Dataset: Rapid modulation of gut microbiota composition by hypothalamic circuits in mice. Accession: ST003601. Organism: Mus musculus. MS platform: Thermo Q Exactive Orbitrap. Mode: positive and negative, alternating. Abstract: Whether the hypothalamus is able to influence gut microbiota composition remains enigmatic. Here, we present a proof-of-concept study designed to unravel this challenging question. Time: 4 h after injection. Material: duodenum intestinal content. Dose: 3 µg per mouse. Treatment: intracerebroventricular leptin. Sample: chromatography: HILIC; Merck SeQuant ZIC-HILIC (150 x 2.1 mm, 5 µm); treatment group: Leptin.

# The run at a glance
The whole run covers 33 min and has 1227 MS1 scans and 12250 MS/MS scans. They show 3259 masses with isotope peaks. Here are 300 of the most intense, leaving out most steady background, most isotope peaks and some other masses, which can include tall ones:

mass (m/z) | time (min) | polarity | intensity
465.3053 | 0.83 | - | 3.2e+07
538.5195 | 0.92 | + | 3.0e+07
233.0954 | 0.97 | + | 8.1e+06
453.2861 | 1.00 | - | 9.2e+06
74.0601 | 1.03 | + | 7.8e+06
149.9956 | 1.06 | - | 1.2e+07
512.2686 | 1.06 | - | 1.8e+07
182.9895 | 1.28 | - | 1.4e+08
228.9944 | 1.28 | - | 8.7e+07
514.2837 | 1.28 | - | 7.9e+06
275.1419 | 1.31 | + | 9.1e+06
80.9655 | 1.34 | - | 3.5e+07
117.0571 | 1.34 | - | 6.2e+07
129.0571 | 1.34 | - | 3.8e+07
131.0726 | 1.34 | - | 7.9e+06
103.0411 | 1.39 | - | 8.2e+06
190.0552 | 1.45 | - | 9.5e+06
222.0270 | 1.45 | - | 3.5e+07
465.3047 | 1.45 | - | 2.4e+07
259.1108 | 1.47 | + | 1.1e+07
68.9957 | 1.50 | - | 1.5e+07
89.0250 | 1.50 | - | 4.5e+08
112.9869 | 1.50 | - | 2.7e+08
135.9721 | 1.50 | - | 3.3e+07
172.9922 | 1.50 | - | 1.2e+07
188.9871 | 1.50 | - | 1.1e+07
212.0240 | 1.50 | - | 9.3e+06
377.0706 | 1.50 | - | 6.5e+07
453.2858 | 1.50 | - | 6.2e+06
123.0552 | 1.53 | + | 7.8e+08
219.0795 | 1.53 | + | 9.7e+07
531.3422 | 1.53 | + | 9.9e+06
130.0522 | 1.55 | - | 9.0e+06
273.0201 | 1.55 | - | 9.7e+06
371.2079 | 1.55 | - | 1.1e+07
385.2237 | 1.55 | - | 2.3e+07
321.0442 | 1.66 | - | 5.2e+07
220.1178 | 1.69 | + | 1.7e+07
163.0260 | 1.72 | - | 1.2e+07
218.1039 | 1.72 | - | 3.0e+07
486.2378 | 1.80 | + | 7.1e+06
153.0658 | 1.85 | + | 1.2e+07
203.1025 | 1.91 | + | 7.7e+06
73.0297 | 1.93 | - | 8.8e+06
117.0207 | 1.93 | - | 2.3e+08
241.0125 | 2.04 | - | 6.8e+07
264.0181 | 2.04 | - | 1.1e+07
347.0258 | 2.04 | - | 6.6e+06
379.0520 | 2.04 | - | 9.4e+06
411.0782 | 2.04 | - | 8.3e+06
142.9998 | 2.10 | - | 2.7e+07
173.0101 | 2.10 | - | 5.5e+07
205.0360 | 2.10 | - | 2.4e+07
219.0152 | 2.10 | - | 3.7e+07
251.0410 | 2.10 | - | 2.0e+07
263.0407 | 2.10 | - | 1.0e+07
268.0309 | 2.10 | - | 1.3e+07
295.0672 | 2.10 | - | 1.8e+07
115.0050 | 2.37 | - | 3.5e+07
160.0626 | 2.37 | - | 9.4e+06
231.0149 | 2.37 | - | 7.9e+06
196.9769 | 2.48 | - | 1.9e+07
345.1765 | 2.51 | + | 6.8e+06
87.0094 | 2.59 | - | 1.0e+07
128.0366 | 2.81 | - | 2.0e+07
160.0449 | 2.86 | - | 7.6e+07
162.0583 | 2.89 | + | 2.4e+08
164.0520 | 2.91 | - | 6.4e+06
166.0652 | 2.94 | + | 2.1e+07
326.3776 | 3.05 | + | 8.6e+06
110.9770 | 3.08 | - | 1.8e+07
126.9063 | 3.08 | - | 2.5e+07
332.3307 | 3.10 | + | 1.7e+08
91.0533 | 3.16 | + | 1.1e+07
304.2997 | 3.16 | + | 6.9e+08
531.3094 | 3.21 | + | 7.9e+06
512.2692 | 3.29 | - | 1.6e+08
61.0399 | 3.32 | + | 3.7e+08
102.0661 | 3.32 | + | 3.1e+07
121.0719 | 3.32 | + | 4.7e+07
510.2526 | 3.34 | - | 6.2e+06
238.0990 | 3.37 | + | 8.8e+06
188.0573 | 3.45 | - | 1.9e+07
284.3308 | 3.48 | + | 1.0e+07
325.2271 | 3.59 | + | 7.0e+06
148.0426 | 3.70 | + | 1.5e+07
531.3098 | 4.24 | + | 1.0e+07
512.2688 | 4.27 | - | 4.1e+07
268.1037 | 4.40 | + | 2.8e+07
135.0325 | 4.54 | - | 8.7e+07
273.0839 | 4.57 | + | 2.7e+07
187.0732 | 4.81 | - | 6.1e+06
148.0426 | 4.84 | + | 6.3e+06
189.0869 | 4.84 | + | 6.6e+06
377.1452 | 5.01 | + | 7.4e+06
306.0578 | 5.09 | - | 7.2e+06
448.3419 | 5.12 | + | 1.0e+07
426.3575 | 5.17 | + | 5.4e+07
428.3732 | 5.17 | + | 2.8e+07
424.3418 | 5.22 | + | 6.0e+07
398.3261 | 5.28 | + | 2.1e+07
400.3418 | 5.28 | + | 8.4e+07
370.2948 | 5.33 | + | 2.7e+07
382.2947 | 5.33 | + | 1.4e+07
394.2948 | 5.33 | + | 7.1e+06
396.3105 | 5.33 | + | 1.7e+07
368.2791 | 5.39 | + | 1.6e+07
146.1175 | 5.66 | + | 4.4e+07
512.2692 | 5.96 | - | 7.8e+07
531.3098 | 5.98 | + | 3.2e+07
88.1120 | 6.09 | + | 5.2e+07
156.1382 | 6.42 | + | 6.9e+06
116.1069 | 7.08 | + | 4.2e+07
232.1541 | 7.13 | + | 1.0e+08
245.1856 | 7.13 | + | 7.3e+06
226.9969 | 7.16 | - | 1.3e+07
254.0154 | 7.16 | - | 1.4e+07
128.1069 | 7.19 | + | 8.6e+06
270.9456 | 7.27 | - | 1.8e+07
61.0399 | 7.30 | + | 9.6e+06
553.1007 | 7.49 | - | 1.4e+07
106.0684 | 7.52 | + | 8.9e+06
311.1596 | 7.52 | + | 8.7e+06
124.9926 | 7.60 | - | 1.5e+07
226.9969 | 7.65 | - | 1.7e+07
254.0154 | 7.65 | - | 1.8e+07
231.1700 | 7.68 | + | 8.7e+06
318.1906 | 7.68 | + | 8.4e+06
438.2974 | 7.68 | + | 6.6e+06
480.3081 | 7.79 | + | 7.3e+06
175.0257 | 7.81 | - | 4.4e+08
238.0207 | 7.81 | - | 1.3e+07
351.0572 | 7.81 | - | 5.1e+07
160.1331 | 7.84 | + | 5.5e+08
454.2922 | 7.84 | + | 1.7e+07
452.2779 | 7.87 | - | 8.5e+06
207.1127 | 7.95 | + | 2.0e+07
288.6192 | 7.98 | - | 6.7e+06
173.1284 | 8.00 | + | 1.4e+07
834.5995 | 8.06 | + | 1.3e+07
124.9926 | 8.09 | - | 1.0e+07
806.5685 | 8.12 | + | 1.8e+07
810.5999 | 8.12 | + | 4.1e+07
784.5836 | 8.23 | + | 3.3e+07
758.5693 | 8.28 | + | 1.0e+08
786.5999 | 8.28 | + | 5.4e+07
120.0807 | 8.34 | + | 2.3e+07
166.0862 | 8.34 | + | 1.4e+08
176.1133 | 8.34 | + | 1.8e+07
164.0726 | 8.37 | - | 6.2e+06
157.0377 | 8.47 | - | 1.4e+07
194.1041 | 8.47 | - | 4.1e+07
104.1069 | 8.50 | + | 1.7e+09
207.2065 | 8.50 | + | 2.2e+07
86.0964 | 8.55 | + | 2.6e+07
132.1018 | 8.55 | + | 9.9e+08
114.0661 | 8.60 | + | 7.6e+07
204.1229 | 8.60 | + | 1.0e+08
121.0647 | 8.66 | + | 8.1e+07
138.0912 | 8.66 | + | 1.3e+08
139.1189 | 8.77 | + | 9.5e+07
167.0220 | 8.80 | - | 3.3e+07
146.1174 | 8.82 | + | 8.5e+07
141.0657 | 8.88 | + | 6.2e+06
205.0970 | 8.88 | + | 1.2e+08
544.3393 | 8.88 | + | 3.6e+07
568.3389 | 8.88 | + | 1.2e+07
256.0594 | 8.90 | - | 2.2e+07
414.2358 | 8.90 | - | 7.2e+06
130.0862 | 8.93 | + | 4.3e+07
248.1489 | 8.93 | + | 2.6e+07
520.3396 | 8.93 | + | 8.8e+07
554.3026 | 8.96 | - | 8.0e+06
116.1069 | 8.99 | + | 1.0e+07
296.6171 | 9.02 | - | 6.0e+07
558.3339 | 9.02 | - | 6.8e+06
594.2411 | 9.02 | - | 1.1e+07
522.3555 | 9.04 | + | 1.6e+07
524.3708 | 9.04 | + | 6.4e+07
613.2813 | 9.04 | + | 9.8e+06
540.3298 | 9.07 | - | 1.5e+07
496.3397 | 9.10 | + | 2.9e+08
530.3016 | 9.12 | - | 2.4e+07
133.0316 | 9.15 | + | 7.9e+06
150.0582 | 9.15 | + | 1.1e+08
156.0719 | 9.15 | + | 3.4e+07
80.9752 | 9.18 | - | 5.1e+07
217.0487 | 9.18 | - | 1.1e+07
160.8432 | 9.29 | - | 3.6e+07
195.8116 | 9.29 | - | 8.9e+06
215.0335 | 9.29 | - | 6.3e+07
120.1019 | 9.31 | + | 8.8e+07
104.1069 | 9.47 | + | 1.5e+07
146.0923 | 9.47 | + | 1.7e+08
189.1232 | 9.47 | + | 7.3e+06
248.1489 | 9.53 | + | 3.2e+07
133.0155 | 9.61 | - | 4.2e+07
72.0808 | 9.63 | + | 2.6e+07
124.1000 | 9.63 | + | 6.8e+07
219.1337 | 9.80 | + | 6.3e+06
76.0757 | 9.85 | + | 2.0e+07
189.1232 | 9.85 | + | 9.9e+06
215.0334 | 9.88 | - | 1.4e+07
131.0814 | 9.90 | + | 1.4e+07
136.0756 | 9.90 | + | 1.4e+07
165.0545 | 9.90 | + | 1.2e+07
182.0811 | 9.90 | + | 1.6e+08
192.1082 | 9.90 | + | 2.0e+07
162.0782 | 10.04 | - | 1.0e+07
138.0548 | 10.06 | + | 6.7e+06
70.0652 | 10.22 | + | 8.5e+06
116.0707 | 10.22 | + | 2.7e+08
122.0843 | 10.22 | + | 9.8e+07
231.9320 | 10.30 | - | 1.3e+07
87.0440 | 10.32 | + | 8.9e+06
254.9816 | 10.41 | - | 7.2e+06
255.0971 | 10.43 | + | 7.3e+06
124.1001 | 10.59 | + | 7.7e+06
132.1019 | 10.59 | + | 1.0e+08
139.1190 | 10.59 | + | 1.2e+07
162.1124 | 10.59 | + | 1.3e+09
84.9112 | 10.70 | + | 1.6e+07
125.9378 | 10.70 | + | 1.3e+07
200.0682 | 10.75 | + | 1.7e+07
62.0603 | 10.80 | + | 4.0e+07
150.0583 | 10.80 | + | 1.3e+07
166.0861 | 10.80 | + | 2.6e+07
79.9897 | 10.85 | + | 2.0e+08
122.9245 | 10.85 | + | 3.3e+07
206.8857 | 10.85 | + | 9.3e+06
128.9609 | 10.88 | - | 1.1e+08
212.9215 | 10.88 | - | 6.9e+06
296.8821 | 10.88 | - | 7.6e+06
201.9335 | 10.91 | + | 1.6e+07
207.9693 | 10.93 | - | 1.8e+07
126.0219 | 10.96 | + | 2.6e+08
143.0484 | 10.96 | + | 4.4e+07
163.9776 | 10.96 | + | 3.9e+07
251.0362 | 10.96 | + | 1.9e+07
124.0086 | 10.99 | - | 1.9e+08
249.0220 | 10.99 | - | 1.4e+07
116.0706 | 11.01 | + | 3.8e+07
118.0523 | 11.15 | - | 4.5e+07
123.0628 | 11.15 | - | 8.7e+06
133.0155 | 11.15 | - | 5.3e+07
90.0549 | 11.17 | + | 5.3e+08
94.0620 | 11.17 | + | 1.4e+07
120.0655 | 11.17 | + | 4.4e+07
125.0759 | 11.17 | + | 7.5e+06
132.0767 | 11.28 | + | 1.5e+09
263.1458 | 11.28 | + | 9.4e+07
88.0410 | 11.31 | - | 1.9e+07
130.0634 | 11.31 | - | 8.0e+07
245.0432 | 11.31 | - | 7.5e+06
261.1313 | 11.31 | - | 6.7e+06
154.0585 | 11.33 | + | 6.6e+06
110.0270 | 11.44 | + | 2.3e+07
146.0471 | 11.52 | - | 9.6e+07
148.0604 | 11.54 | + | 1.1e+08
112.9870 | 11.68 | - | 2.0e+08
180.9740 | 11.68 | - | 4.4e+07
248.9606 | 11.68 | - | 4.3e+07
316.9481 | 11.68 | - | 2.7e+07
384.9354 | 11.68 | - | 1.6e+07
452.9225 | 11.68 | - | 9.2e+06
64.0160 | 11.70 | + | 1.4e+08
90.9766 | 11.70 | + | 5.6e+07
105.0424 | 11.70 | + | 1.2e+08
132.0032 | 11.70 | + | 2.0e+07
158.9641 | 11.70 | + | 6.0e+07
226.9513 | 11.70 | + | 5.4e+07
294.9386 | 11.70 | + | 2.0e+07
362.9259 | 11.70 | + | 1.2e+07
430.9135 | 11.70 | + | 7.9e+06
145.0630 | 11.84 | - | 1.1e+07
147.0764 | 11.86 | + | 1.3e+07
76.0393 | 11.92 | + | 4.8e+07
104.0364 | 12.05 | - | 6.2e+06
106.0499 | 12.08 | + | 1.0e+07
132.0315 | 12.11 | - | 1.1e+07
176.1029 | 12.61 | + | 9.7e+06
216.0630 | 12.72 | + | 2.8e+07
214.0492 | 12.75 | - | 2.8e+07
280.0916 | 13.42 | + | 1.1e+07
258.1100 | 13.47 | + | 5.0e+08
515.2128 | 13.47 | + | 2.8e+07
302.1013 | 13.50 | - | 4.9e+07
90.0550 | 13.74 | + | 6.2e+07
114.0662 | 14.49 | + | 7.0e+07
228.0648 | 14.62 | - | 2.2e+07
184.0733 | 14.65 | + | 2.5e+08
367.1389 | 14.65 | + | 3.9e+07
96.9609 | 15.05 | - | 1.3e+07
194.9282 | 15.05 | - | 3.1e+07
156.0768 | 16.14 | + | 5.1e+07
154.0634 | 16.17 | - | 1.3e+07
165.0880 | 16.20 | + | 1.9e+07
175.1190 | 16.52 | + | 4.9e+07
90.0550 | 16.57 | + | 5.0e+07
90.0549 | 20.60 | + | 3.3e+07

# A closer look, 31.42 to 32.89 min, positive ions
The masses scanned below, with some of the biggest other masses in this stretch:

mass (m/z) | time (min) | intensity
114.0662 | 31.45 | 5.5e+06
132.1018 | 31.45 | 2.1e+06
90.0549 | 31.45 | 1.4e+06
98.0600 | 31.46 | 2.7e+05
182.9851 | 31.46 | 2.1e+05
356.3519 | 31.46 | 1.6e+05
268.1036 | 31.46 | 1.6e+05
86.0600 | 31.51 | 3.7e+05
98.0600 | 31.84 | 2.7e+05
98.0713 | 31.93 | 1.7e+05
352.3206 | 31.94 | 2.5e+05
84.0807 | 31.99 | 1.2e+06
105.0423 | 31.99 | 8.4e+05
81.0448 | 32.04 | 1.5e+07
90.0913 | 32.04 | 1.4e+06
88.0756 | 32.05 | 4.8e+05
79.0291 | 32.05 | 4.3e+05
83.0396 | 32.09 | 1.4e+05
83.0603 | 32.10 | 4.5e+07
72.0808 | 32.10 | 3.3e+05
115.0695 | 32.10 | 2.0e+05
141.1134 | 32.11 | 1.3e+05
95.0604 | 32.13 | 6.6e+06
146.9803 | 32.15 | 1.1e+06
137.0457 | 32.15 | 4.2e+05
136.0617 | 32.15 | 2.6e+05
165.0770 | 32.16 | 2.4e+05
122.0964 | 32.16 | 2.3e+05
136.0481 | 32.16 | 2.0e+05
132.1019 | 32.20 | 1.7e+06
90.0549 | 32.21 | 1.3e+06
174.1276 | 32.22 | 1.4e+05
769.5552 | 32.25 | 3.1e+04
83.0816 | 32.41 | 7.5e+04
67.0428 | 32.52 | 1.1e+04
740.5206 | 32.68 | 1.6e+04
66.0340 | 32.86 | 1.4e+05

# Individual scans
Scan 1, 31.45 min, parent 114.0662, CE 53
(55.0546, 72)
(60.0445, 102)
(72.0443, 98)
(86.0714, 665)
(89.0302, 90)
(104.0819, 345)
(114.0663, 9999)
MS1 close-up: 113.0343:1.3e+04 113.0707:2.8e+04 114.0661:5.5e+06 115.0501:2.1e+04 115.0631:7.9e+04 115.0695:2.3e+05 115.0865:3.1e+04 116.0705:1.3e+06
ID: [M+H]+ of C4H7N3O; best candidate, uncertain: Creatinine, CN1CC(=O)NC1=N.
Annotated peaks:
  114.0663 C4H8N3O+ (precursor)
  86.0714 C3H8N3+ (loss of CO)
  72.0443 C3H6NO+ (loss of CH2N2)
  60.0445 C2H6NO+ (loss of C2H2N2)
Candidates, with the chance of each:
  Creatinine, CN1CC(=O)NC1=N as [M+H]+ 70%
  Creatine, CN(CC(=O)O)C(=N)N as [M+H-H2O]+ 5%
  something else 25%

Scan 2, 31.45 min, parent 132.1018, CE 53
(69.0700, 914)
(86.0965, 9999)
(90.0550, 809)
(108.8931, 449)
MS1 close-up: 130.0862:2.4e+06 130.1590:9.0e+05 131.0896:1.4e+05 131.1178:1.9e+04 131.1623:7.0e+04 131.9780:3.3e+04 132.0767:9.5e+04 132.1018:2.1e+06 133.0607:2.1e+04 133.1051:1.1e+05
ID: [M+H]+ of C6H13NO2; a weak lead is Leucine, CC(C)CC(N)C(=O)O or something close to it. Class: Carboxylic acids and derivatives.
Annotated peaks:
  90.0550 C3H8NO2+ (loss of C3H6)
  86.0965 C5H12N+ (loss of CH2O2)
  69.0700 C5H9+ (loss of CH5NO2)
Candidates for C6H13NO2 [M+H]+, with the chance of each:
  Leucine, CC(C)CC(N)C(=O)O 39%
  Isoleucine, CCC(C)C(N)C(=O)O 10%
  something else 51%

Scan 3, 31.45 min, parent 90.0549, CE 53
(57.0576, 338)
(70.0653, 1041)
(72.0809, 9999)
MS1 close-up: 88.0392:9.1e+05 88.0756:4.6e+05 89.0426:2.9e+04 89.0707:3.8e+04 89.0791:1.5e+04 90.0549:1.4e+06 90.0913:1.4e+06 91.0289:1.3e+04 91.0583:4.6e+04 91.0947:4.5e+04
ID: The ion is C3H8NO2+. Some main peaks are unassigned, so the spectrum may be mixed.

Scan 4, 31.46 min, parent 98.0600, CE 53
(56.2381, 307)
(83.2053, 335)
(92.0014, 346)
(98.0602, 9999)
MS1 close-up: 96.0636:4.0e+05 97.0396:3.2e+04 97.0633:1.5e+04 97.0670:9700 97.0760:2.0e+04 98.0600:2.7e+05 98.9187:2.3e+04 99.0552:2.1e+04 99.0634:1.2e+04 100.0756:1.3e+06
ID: The ion is C5H8NO+. This scan alone may not settle the call.

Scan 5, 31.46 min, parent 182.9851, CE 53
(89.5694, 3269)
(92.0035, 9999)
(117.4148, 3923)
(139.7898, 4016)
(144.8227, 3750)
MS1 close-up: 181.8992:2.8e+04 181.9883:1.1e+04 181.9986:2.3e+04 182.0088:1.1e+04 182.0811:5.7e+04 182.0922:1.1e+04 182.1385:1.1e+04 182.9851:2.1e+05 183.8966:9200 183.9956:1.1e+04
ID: Reads as inorganic or metal-containing ion. This scan alone may not settle the call.

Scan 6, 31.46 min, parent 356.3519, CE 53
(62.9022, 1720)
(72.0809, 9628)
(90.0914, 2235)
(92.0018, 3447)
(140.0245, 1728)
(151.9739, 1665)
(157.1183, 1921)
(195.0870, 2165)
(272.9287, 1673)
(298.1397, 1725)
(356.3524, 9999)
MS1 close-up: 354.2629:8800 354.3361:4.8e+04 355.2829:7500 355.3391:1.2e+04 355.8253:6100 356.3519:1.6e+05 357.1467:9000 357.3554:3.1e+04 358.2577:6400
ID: Tentative composition C22H46NO2+.

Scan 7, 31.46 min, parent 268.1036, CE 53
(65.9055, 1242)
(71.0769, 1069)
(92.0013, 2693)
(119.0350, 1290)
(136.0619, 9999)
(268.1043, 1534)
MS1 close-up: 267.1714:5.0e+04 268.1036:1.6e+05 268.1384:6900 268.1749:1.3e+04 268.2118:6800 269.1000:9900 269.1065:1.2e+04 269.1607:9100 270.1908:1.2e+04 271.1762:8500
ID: [M+H]+ of C10H13N5O4; a weak lead is Adenosine, Nc1ncnc2c1ncn2C1OC(CO)C(O)C1O or something close to it.
Annotated peaks:
  268.1043 C10H14N5O4+ (precursor)
  136.0619 C5H6N5+
  92.0013 C4N2O+•
Candidates for C10H13N5O4 [M+H]+, with the chance of each:
  Adenosine, Nc1ncnc2c1ncn2C1OC(CO)C(O)C1O 36%
  4-(6-aminopurin-9-yl)-2-(hydroxymethyl)oxolane-3,4-diol, Nc1ncnc2c1ncn2C1(O)COC(CO)C1O 5%
  2-(hydroxymethyl)-5-(2-imino-1H-purin-9-yl)oxolane-3,4-diol, N=c1nc2c(c[nH]1)ncn2C1OC(CO)C(O)C1O 4%
  something else 55%

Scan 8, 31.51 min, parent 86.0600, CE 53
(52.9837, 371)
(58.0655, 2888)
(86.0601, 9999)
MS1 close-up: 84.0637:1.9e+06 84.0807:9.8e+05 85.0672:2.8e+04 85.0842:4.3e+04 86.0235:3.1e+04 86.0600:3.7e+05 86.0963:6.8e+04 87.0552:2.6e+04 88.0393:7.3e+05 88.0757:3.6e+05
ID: The ion is C4H8NO+. This scan alone may not settle the call.
Annotated peaks:
  86.0601 C4H8NO+ (precursor)
  58.0655 C3H8N+ (loss of CO)

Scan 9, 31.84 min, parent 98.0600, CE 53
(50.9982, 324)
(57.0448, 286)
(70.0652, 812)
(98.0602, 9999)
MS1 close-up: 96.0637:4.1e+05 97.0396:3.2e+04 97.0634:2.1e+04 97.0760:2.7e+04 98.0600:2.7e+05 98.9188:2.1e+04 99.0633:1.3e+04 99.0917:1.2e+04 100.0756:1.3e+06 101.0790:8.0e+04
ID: The ion is C5H8NO+.
Annotated peaks:
  98.0602 C5H8NO+ (precursor)
  70.0652 C4H8N+ (loss of CO)
Candidates, with the chance of each:
  Proline, O=C(O)C1CCCN1 as [M+H-H2O]+ 11%
  5-methyl-2,3-dihydropyrrol-4-one, CC1=NCCC1=O as [M+H]+ 3%
  something else 86%

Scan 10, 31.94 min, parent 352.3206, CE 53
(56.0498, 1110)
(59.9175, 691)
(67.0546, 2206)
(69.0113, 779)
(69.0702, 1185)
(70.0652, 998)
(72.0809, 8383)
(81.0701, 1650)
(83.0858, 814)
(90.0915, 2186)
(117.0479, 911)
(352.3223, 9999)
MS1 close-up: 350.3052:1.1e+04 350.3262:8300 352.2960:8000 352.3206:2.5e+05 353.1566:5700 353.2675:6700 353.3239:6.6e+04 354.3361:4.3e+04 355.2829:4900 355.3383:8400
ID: [M+H]+ of C22H41NO2; a weak lead is 2-(dimethylamino)ethyl (9Z,12Z)-octadeca-9,12-dienoate, CCCCCC=CCC=CCCCCCCCC(=O)OCCN(C)C or something close to it. Class: Fatty Acyls.
Annotated peaks:
  352.3223 C22H42NO2+ (precursor)
  90.0915 C4H12NO+
  83.0858 C6H11+
  81.0701 C6H9+
  72.0809 C4H10N+
  70.0652 C4H8N+
  69.0702 C5H9+
  67.0546 C5H7+
  56.0498 C3H6N+

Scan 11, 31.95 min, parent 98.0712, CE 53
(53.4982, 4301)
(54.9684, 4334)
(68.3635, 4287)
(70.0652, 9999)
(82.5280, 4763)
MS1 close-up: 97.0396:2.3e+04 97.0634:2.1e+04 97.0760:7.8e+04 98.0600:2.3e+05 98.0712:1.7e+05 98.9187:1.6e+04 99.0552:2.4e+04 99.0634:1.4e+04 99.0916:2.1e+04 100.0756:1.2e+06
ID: The ion is C4H8N3+. This ion alone may not settle the call. The spectrum may be mixed.

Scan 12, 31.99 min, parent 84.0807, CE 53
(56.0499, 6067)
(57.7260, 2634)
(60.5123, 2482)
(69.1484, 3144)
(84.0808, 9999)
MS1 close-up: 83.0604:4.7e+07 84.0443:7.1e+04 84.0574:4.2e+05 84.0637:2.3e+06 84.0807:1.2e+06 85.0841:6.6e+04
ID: The ion is C5H10N+. This scan alone may not settle the call. The spectrum may be mixed.

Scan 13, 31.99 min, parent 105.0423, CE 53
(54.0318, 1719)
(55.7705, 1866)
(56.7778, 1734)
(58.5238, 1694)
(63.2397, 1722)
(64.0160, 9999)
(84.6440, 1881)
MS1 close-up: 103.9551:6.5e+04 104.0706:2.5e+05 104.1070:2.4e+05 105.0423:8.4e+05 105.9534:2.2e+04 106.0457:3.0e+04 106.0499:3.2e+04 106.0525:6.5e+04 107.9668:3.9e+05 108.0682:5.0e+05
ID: Tentative composition C4H6N2Na+. This scan alone may not settle the call.

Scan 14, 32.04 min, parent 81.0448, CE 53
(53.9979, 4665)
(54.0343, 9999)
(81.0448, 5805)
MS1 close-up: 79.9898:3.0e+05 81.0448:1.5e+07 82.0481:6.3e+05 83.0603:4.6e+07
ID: Likely formula C4H4N2 ([M+H]+, ion C4H5N2+).
Annotated peaks:
  81.0448 C4H5N2+ (precursor)
  54.0343 C3H4N+ (loss of HCN)
Candidates for C4H4N2 [M+H]+, with the chance of each:
  Pyrimidine, c1cncnc1 37%
  Pyrazine, c1cnccn1 14%
  Pyridazine, c1ccnnc1 4%
  something else 45%

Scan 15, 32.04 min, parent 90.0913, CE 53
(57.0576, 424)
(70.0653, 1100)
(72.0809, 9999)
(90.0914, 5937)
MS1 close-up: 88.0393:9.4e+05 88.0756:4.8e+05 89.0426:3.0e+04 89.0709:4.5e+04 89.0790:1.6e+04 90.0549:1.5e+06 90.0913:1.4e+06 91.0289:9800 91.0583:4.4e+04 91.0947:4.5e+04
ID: Likely Dimethylethanolamine, CN(C)CCO (C4H11NO, [M+H]+). Class: Organonitrogen compounds. The spectrum may be mixed.
Annotated peaks:
  90.0914 C4H12NO+ (precursor)
  72.0809 C4H10N+ (loss of H2O)
Candidates for C4H11NO [M+H]+, with the chance of each:
  Dimethylethanolamine, CN(C)CCO 77%
  something else 23%

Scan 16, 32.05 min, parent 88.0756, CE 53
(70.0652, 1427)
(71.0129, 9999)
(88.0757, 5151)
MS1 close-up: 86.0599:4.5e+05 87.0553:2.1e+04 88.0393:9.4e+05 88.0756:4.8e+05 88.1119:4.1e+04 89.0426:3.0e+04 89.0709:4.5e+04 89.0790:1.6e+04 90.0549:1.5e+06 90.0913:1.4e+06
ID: Likely formula C4H9NO ([M+H]+, ion C4H10NO+). Some main peaks are unassigned, so the spectrum may be mixed. The spectrum may be mixed.

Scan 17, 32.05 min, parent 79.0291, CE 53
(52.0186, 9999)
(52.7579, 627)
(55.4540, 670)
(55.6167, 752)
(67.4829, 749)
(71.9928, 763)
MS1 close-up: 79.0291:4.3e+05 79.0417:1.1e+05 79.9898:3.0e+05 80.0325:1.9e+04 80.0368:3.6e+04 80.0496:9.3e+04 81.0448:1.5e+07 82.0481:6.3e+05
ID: The ion is C4H3N2+.
Annotated peaks:
  52.0186 C3H2N+ (loss of HCN)

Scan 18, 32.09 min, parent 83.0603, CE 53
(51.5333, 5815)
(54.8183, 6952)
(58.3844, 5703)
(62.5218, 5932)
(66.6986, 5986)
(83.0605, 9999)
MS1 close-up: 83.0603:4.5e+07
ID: The ion is C4H7N2+. This scan alone may not settle the call. Some main peaks are unassigned, so the spectrum may be mixed.

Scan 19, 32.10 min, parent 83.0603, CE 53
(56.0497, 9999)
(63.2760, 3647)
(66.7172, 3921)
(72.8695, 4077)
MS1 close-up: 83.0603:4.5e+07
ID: The ion is C4H7N2+. This scan alone may not settle the call. Some main peaks are unassigned, so the spectrum may be mixed.

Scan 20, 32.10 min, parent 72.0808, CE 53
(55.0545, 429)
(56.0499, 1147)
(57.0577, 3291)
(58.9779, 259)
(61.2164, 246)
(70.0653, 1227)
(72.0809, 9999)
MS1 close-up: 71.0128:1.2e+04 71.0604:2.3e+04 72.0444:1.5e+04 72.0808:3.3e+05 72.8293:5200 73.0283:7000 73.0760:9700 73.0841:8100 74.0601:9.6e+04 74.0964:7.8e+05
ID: The ion is C4H10N+.
Annotated peaks:
  72.0809 C4H10N+ (precursor)
  56.0499 C3H6N+ (loss of CH4)
  55.0545 C4H7+ (loss of NH3)

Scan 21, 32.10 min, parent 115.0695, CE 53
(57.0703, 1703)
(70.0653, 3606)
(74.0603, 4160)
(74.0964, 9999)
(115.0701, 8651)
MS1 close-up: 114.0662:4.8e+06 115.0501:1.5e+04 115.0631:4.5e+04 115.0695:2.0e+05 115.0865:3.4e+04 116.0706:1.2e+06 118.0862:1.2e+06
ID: The ion is C4H8N3O+. The selected precursor is its M+1 isotope peak.

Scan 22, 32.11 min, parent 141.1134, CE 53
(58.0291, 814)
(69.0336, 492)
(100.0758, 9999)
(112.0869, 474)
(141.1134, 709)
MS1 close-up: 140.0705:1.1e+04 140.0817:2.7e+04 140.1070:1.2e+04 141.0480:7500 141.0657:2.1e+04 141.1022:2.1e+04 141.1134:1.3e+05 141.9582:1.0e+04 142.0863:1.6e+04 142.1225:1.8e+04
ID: Tentative composition C6H13N4+.

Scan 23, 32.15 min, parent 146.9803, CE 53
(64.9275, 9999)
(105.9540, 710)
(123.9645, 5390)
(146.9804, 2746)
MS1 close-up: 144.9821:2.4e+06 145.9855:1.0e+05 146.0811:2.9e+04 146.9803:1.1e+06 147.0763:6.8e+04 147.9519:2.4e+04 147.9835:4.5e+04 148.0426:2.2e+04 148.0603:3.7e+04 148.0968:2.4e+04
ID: Reads as inorganic or metal-containing ion.

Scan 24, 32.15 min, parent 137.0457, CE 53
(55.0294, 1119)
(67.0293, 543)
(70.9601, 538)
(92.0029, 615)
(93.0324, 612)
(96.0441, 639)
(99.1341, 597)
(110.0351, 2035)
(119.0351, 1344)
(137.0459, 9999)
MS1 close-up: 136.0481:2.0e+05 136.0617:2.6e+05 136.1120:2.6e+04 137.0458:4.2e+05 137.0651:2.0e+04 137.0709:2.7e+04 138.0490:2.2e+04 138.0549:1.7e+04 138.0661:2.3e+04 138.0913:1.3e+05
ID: Likely Hypoxanthine, Oc1ncnc2nc[nH]c12 (C5H4N4O, [M+H]+). Class: Imidazopyrimidines.
Annotated peaks:
  137.0459 C5H5N4O+ (precursor)
  119.0351 C5H3N4+ (loss of H2O)
  110.0351 C4H4N3O+ (loss of HCN)
  93.0324 C4H3N3+•
  67.0293 C3H3N2+ (loss of C2H2N2O)
  55.0294 C2H3N2+ (loss of C3H2N2O)
Candidates for C5H4N4O [M+H]+, with the chance of each:
  Hypoxanthine, Oc1ncnc2nc[nH]c12 74%
  Allopurinol, Oc1ncnc2n[nH]cc12 5%
  something else 21%

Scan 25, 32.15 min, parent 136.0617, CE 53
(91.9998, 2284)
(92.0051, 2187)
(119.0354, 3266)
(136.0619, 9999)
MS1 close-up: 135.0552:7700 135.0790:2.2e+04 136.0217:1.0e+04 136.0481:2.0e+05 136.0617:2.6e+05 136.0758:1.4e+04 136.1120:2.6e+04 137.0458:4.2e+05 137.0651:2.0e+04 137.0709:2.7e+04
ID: The ion is C5H6N5+.

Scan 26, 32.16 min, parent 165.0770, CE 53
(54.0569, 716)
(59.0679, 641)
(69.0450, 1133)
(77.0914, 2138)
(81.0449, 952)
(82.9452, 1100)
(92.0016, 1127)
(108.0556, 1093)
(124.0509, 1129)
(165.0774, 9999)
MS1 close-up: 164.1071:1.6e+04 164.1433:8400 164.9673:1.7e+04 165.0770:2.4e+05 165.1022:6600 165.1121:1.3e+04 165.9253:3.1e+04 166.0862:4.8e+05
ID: The ion is C7H9N4O+.
Annotated peaks:
  165.0774 C7H9N4O+ (precursor)
  124.0509 C5H6N3O+ (loss of C2H3N)
  108.0556 C5H6N3+ (loss of C2H3NO)
  92.0016 C4N2O+•
  81.0449 C4H5N2+ (loss of C3H4N2O)
  69.0450 C3H5N2+ (loss of C4H4N2O)

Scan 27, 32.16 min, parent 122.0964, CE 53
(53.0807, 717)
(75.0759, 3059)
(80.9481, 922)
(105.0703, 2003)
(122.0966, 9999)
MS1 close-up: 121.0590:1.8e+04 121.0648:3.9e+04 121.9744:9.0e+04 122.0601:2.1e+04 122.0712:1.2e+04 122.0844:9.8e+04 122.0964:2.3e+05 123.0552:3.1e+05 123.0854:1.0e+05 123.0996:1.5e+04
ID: The ion is C8H12N+. The spectrum may be mixed.

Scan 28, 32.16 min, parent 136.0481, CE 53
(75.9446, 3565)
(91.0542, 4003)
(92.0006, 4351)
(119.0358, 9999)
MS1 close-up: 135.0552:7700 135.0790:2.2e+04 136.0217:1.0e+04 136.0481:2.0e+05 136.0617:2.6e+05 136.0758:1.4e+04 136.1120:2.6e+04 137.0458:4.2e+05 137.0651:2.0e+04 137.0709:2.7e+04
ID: The ion is C4H7N3NaO+. This ion alone may not settle the call. The spectrum may be mixed.

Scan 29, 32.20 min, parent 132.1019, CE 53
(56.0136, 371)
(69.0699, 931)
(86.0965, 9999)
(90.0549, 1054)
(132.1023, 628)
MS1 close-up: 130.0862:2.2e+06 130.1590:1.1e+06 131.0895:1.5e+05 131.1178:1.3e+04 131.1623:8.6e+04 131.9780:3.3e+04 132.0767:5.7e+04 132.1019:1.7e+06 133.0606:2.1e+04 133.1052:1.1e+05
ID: [M+H]+ of C6H13NO2; a weak lead is Leucine, CC(C)CC(N)C(=O)O or something close to it. Class: Carboxylic acids and derivatives.
Annotated peaks:
  132.1023 C6H14NO2+ (precursor)
  90.0549 C3H8NO2+ (loss of C3H6)
  86.0965 C5H12N+ (loss of CH2O2)
  69.0699 C5H9+ (loss of CH5NO2)
Candidates for C6H13NO2 [M+H]+, with the chance of each:
  Leucine, CC(C)CC(N)C(=O)O 39%
  Isoleucine, CCC(C)C(N)C(=O)O 10%
  something else 51%

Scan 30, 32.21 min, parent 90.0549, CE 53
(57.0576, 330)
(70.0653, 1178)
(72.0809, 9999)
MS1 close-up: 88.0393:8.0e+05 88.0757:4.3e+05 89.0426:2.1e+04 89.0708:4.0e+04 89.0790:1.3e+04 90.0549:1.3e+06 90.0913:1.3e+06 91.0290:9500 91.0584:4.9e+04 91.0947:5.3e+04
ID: The ion is C3H8NO2+. Some main peaks are unassigned, so the spectrum may be mixed. The spectrum may be mixed.

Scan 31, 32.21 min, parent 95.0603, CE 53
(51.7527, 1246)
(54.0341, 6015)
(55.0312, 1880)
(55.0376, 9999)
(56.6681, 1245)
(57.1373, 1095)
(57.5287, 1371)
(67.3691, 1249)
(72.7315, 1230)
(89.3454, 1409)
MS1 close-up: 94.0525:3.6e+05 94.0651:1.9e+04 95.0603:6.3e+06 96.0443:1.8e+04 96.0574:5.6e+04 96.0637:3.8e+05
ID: The ion is C5H7N2+. Some main peaks are unassigned, so the spectrum may be mixed.

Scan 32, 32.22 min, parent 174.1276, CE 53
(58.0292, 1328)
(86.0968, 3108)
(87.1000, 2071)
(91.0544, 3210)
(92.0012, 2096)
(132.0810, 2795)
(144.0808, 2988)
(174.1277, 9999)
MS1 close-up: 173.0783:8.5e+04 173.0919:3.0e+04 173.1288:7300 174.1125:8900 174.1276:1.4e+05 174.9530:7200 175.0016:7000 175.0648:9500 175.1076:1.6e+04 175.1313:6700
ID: The ion is C12H16N+.
Annotated peaks:
  174.1277 C12H16N+ (precursor)
  144.0808 C10H10N+ (loss of C2H6)
  132.0810 C9H10N+ (loss of C3H6)
  91.0544 C7H7+ (loss of C5H9N)
  86.0968 C5H12N+ (loss of C7H4)

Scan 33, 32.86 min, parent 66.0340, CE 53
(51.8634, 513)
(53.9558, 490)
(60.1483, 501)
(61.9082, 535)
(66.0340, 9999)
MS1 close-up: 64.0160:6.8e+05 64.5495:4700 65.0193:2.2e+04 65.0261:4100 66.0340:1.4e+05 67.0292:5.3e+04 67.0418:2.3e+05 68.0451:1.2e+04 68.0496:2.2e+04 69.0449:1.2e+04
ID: Tentative composition C4H4N+. This ion alone may not settle the call.

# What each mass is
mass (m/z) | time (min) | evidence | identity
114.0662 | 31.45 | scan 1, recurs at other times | tentatively Creatinine, C4H7N3O [M+H]+ (perhaps background, or a peak's tail)
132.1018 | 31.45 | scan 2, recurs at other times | tentatively Leucine or an isomer, C6H13NO2 [M+H]+ (perhaps background, or a peak's tail)
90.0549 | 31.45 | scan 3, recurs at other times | probably C3H8NO2+ (the spectrum may be mixed) (perhaps background, or a peak's tail)
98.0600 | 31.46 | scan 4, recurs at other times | probably C5H8NO+ (perhaps background, or a peak's tail)
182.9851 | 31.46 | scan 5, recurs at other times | probably an inorganic or metal-containing ion (perhaps background, or a peak's tail)
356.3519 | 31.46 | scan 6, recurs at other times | tentatively C22H46NO2+ (perhaps background, or a peak's tail)
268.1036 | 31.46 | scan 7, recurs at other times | tentatively Adenosine or an isomer, C10H13N5O4 [M+H]+ (perhaps background, or a peak's tail)
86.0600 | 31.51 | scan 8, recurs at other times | probably C4H8NO+ (perhaps background, or a peak's tail)
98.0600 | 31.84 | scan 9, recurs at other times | C5H8NO+ (perhaps background, or a peak's tail)
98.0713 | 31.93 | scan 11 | probably C4H8N3+ (the spectrum may be mixed)
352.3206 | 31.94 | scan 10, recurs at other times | tentatively 2-(dimethylamino)ethyl (9Z,12Z)-octadeca-9,12-dienoate or an isomer, C22H41NO2 [M+H]+ (perhaps background, or a peak's tail)
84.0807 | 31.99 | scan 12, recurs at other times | probably C5H10N+ (the spectrum may be mixed) (perhaps background, or a peak's tail)
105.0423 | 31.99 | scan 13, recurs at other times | tentatively C4H6N2Na+ (perhaps background, or a peak's tail)
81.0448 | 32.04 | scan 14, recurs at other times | probably C4H4N2 [M+H]+ (perhaps background, or a peak's tail)
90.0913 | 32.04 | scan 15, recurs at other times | likely Dimethylethanolamine, C4H11NO [M+H]+ (the spectrum may be mixed) (perhaps background, or a peak's tail)
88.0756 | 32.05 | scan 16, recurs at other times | probably C4H9NO [M+H]+ (the spectrum may be mixed) (perhaps background, or a peak's tail)
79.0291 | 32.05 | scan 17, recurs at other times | C4H3N2+ (perhaps background, or a peak's tail)
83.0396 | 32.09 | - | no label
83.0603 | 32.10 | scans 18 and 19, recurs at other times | probably C4H7N2+ (the spectrum may be mixed) (perhaps background, or a peak's tail)
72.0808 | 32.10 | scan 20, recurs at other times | C4H10N+ (perhaps background, or a peak's tail)
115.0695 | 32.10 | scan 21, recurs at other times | perhaps an isotope peak of C4H8N3O+ (perhaps background, or a peak's tail)
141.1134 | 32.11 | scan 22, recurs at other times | tentatively C6H13N4+ (perhaps background, or a peak's tail)
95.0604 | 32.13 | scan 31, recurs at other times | probably C5H7N2+ (the spectrum may be mixed) (perhaps background, or a peak's tail)
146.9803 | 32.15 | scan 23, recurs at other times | probably an inorganic or metal-containing ion (perhaps background, or a peak's tail)
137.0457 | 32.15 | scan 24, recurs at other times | likely Hypoxanthine, C5H4N4O [M+H]+ (perhaps background, or a peak's tail)
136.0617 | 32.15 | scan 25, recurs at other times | probably C5H6N5+ (perhaps background, or a peak's tail)
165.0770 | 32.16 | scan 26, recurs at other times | C7H9N4O+ (perhaps background, or a peak's tail)
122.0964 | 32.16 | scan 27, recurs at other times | probably C8H12N+ (the spectrum may be mixed) (perhaps background, or a peak's tail)
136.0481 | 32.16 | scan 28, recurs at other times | probably C4H7N3NaO+ (the spectrum may be mixed) (perhaps background, or a peak's tail)
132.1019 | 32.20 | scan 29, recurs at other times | tentatively Leucine or an isomer, C6H13NO2 [M+H]+ (perhaps background, or a peak's tail)
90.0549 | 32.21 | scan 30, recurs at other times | probably C3H8NO2+ (the spectrum may be mixed) (perhaps background, or a peak's tail)
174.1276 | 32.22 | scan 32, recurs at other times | C12H16N+ (perhaps background, or a peak's tail)
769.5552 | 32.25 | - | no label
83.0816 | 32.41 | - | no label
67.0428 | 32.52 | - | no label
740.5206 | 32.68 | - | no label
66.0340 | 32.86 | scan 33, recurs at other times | tentatively C4H4N+ (perhaps background, or a peak's tail)